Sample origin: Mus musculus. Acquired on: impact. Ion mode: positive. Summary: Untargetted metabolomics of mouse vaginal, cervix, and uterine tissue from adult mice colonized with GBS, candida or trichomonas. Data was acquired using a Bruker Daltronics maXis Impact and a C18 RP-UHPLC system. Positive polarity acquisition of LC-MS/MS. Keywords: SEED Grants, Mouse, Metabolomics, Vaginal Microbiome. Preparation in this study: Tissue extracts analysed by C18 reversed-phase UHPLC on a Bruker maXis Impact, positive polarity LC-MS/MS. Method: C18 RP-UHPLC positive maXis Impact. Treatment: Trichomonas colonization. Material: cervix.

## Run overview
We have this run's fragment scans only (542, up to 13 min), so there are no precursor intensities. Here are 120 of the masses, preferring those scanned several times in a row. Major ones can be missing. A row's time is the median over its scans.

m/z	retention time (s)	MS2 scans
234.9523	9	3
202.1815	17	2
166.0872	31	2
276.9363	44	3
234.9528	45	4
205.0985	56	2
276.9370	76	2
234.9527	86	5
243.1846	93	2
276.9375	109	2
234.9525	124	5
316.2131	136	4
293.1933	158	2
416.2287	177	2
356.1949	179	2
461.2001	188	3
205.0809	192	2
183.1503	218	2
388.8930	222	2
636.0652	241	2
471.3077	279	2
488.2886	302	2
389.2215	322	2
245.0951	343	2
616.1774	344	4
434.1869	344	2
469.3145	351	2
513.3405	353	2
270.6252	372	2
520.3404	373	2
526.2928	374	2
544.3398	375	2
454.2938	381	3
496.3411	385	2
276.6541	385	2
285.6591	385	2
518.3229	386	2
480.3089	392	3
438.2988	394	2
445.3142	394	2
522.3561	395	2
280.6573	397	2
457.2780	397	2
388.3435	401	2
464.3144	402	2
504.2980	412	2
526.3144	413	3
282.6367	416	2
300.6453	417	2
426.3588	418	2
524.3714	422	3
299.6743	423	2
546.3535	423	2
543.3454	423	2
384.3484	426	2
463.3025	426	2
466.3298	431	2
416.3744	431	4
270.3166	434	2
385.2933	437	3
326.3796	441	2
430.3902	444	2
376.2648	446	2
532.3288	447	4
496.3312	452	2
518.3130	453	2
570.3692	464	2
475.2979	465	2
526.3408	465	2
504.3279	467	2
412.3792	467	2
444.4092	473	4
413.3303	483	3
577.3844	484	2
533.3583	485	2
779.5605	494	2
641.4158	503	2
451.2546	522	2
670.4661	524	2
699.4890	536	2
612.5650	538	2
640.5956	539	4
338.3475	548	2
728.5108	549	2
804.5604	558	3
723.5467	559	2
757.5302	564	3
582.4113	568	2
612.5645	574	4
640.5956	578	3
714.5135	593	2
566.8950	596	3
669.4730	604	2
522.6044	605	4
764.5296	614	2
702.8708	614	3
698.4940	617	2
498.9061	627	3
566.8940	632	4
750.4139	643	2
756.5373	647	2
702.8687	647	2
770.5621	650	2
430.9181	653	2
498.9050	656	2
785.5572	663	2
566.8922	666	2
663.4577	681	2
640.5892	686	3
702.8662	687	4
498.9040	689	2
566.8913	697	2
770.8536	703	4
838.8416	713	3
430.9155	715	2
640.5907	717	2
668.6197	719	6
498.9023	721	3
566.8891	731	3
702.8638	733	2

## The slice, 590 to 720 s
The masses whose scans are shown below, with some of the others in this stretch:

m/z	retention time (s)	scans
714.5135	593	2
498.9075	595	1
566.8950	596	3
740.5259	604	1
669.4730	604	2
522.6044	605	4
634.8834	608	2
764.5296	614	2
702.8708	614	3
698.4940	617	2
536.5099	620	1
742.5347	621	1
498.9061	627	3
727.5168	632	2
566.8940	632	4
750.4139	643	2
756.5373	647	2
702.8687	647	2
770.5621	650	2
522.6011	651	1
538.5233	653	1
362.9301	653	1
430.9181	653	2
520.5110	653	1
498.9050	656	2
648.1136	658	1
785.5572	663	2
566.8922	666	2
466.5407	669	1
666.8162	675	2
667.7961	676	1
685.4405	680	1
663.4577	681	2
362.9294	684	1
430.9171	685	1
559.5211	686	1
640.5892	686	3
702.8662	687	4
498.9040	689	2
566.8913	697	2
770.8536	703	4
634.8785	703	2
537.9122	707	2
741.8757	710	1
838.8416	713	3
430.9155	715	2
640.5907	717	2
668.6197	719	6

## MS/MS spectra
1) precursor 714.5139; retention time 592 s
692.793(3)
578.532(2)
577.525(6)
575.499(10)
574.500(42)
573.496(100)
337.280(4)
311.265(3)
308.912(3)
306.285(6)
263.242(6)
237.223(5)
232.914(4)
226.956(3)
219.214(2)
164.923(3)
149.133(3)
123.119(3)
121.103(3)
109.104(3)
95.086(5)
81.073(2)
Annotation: Ion formula C39H73NO8P+; adduct and structure open.

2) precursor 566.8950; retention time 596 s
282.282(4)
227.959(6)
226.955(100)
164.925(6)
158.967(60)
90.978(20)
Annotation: Likely inorganic or metal-containing ion. (p = 0.80)

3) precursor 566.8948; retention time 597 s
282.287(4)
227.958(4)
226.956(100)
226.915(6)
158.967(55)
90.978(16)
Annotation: Likely inorganic or metal-containing ion. (p = 0.80)

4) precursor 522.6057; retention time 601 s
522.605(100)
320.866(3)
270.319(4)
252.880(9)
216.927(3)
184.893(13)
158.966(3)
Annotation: Likely inorganic or metal-containing ion. This scan alone may not settle the call. (p = 0.78)

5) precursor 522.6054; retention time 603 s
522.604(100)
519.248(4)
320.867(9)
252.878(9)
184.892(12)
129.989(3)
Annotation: Likely inorganic or metal-containing ion. (p = 0.80)

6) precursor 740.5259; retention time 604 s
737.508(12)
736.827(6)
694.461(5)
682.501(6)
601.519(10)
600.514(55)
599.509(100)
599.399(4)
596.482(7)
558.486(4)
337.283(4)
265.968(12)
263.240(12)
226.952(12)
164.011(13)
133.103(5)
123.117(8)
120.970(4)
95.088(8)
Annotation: Level 3: PE 36:4 | C41H74NO8P | [M+H]+.
Peak formulas, by exact mass: 600.514: C35H71NO4P+ | 599.509: C39H67O4+ | 596.482: C35H67NO4P+ | 263.240: C18H31O+ | 164.011: C4H7NO4P+ | 133.103: C10H13+ | 123.117: C9H15+

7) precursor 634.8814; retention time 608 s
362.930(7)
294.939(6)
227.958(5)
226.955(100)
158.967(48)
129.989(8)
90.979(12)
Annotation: Likely inorganic or metal-containing ion. (p = 0.80)

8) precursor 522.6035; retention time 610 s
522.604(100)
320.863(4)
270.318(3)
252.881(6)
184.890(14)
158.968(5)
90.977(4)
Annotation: Likely inorganic or metal-containing ion. (p = 0.80)

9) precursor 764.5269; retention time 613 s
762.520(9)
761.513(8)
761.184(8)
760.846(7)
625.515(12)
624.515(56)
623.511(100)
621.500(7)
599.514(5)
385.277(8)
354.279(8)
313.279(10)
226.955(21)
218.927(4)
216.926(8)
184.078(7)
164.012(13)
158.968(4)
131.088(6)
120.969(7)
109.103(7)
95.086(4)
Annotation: Ion formula C43H75NO8P+; adduct and structure open. (p = 0.99). Class: Glycerophospholipids.
Peak formulas, by exact mass: 624.515: C37H71NO4P+ | 623.511: C41H67O4+ | 621.500: C38H70O4P+ | 385.277: C25H37O3+ | 184.078: C12H10NO+ | 164.012: C4H7NO4P+ | 120.969: C2H2O4P+ | 109.103: C8H13+ | 95.086: C7H11+

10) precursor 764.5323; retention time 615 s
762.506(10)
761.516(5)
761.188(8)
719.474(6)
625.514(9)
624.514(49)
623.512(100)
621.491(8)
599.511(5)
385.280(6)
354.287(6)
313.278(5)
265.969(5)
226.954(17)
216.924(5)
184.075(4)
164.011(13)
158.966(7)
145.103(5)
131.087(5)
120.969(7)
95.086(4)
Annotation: Neutral losses: C2H8NO4P to 623.512. Low-mass fragments fit 131.087 C10H11+.

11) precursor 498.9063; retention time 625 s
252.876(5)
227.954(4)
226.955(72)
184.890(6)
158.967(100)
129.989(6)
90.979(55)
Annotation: Likely salt cluster ion: C7H3O10F6Na6+. (p = 0.96)

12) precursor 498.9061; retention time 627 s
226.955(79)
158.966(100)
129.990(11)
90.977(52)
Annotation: Likely salt cluster ion: C7H3O10F6Na6+. (p = 0.96)

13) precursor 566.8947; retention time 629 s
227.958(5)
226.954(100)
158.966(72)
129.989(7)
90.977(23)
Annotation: Likely inorganic or metal-containing ion. (p = 0.80)

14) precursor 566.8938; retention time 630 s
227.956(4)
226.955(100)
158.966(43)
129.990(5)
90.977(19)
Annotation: Likely inorganic or metal-containing ion. (p = 0.80)

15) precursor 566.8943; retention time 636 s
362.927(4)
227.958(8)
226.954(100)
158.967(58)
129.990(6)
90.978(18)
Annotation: Likely inorganic or metal-containing ion. (p = 0.80)

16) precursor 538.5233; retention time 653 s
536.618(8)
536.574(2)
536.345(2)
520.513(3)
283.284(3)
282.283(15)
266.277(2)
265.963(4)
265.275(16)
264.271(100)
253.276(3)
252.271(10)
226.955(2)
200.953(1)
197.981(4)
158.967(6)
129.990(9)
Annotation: ceramide; Cer 18:1;O2/16:0; C34H67NO3; [M+H]+.
Peak formulas, by exact mass: 264.271: C18H34N+ | 252.271: C17H34N+

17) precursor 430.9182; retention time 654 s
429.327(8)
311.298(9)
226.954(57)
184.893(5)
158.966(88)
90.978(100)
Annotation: Likely salt cluster ion: C6H6O12Na7+. (p = 0.84)

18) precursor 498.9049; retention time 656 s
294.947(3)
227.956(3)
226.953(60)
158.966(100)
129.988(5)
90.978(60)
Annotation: Likely salt cluster ion. (p = 0.96)

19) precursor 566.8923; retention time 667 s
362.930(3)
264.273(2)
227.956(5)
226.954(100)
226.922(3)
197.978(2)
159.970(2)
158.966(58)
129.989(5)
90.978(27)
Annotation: Likely salt cluster ion. (p = 0.80)

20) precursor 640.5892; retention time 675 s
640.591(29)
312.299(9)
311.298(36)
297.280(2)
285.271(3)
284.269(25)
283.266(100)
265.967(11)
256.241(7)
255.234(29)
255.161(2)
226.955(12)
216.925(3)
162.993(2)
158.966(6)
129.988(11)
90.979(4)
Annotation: Best ion formula, uncertain: C39H78NO5+.
Peak formulas, by exact mass: 640.591: C39H78NO5+ (precursor) | 311.298: C20H39O2+ | 283.266: C18H35O2+ | 255.234: C16H31O2+

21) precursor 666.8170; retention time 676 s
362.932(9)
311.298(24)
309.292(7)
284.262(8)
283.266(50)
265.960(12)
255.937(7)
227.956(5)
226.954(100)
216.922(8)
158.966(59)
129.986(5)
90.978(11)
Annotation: Likely inorganic or metal-containing ion. (p = 0.80)

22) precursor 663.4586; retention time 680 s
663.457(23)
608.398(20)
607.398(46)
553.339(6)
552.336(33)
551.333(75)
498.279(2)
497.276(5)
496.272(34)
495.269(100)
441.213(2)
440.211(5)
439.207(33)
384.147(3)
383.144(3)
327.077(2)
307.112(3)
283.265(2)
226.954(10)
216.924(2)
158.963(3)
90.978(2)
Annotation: [M+H]+, C42H63O4P, CC(C)(C)c1ccc(OP(=O)(Oc2ccc(C(C)(C)C)cc2C(C)(C)C)Oc2ccc(C(C)(C)C)cc2C(C)(C)C)c(C(C)(C)C)c1, Tris(2,4-di-tert-butylphenyl)phosphate [level 2]. (Organic phosphoric acids and derivatives).
Peak formulas, by exact mass: 663.457: C42H64O4P+ (precursor) | 551.333: C34H48O4P+ | 495.269: C30H40O4P+ | 439.207: C26H32O4P+ | 383.144: C22H24O4P+

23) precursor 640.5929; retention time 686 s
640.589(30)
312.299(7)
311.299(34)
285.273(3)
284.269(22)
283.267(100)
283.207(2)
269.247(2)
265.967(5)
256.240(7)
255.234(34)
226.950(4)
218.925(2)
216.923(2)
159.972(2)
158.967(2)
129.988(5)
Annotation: Best ion formula, uncertain: C39H78NO5+.
Peak formulas, by exact mass: 640.589: C39H78NO5+ (precursor) | 283.267: C18H35O2+ | 255.234: C16H31O2+

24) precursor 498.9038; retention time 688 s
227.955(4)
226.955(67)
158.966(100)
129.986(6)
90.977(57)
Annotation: Likely salt cluster ion. (p = 0.96)

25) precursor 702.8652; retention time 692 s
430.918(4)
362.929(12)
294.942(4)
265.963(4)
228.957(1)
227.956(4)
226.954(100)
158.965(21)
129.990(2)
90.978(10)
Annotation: Likely salt cluster ion. This scan alone may not settle the call. (p = 0.68)

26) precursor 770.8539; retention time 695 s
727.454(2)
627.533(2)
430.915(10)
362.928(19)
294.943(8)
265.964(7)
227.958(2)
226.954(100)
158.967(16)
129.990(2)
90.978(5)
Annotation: Likely salt cluster ion. This scan alone may not settle the call. (p = 0.88)

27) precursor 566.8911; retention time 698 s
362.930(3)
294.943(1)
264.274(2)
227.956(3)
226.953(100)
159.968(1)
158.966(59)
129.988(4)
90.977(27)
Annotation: Likely salt cluster ion. (p = 0.80)

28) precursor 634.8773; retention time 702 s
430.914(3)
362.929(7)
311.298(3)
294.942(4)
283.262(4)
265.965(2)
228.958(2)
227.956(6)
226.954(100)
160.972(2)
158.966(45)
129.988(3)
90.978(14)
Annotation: Likely salt cluster ion. (p = 0.80)

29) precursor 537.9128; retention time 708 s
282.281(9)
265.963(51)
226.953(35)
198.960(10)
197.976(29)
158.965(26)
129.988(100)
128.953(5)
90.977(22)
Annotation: Likely inorganic or metal-containing ion. (p = 0.80)

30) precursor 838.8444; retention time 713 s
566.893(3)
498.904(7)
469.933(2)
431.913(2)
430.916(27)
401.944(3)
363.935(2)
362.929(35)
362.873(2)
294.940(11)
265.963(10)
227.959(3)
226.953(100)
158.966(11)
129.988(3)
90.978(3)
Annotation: Likely salt cluster ion. (p = 0.89)

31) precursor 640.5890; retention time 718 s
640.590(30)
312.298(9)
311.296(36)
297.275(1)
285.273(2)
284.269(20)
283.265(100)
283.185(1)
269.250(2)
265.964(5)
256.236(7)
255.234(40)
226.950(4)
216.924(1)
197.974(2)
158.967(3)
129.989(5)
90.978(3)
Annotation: Best ion formula, uncertain: C39H78NO5+.
Peak formulas, by exact mass: 640.590: C39H78NO5+ (precursor) | 311.296: C20H39O2+ | 283.265: C18H35O2+ | 255.234: C16H31O2+

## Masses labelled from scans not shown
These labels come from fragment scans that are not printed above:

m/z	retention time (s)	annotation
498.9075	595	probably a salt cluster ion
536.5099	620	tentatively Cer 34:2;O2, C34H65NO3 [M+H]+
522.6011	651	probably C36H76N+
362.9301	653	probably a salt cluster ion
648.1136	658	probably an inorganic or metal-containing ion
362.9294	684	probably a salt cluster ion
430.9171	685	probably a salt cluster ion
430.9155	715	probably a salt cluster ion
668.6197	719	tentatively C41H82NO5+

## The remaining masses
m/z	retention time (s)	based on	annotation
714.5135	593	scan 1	probably C39H73NO8P+
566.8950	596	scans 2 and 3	probably an inorganic or metal-containing ion
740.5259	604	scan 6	PE 36:4, C41H74NO8P [M+H]+
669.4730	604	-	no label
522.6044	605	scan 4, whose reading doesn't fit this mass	no label
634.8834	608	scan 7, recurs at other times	probably an inorganic or metal-containing ion (perhaps background, or a peak's tail)
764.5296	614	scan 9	C43H75NO8P+
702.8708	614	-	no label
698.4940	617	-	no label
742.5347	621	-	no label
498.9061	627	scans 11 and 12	probably a salt cluster ion
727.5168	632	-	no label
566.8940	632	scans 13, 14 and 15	probably an inorganic or metal-containing ion
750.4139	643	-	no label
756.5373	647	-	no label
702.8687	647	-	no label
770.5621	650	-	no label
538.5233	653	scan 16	Cer 18:1;O2/16:0, C34H67NO3 [M+H]+
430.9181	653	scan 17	probably a salt cluster ion
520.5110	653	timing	probably [M+H-H2O]+ of the molecule that gives 538.5233 (Cer 18:1;O2/16:0)
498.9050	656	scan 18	probably a salt cluster ion
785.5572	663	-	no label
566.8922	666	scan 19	probably a salt cluster ion
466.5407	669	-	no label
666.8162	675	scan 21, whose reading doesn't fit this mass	no label
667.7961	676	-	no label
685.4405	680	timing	probably [M+Na]+ of the molecule that gives 663.4577 (putatively Tris(2,4-di-tert-butylphenyl)phosphate), usually a lab contaminant
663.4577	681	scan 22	putatively Tris(2,4-di-tert-butylphenyl)phosphate, C42H63O4P [M+H]+, usually a lab contaminant
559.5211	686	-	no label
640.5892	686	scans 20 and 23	tentatively C39H78NO5+
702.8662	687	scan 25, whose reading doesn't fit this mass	no label
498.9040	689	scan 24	probably a salt cluster ion
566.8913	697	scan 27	probably a salt cluster ion
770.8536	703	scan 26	probably a salt cluster ion
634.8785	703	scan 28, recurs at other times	probably a salt cluster ion (perhaps background, or a peak's tail)
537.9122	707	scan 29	probably an inorganic or metal-containing ion
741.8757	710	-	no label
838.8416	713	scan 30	probably a salt cluster ion
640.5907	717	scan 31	tentatively C39H78NO5+

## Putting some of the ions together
- At 653 s, 2 masses probably come from one molecule, Cer 18:1;O2/16:0 (C34H67NO3): 538.5233 [M+H]+ and 520.5110 [M+H-H2O]+.
- At 681 s, 2 masses probably come from one molecule, putatively Tris(2,4-di-tert-butylphenyl)phosphate (C42H63O4P), usually a lab contaminant: 663.4577 [M+H]+ and 685.4405 [M+Na]+.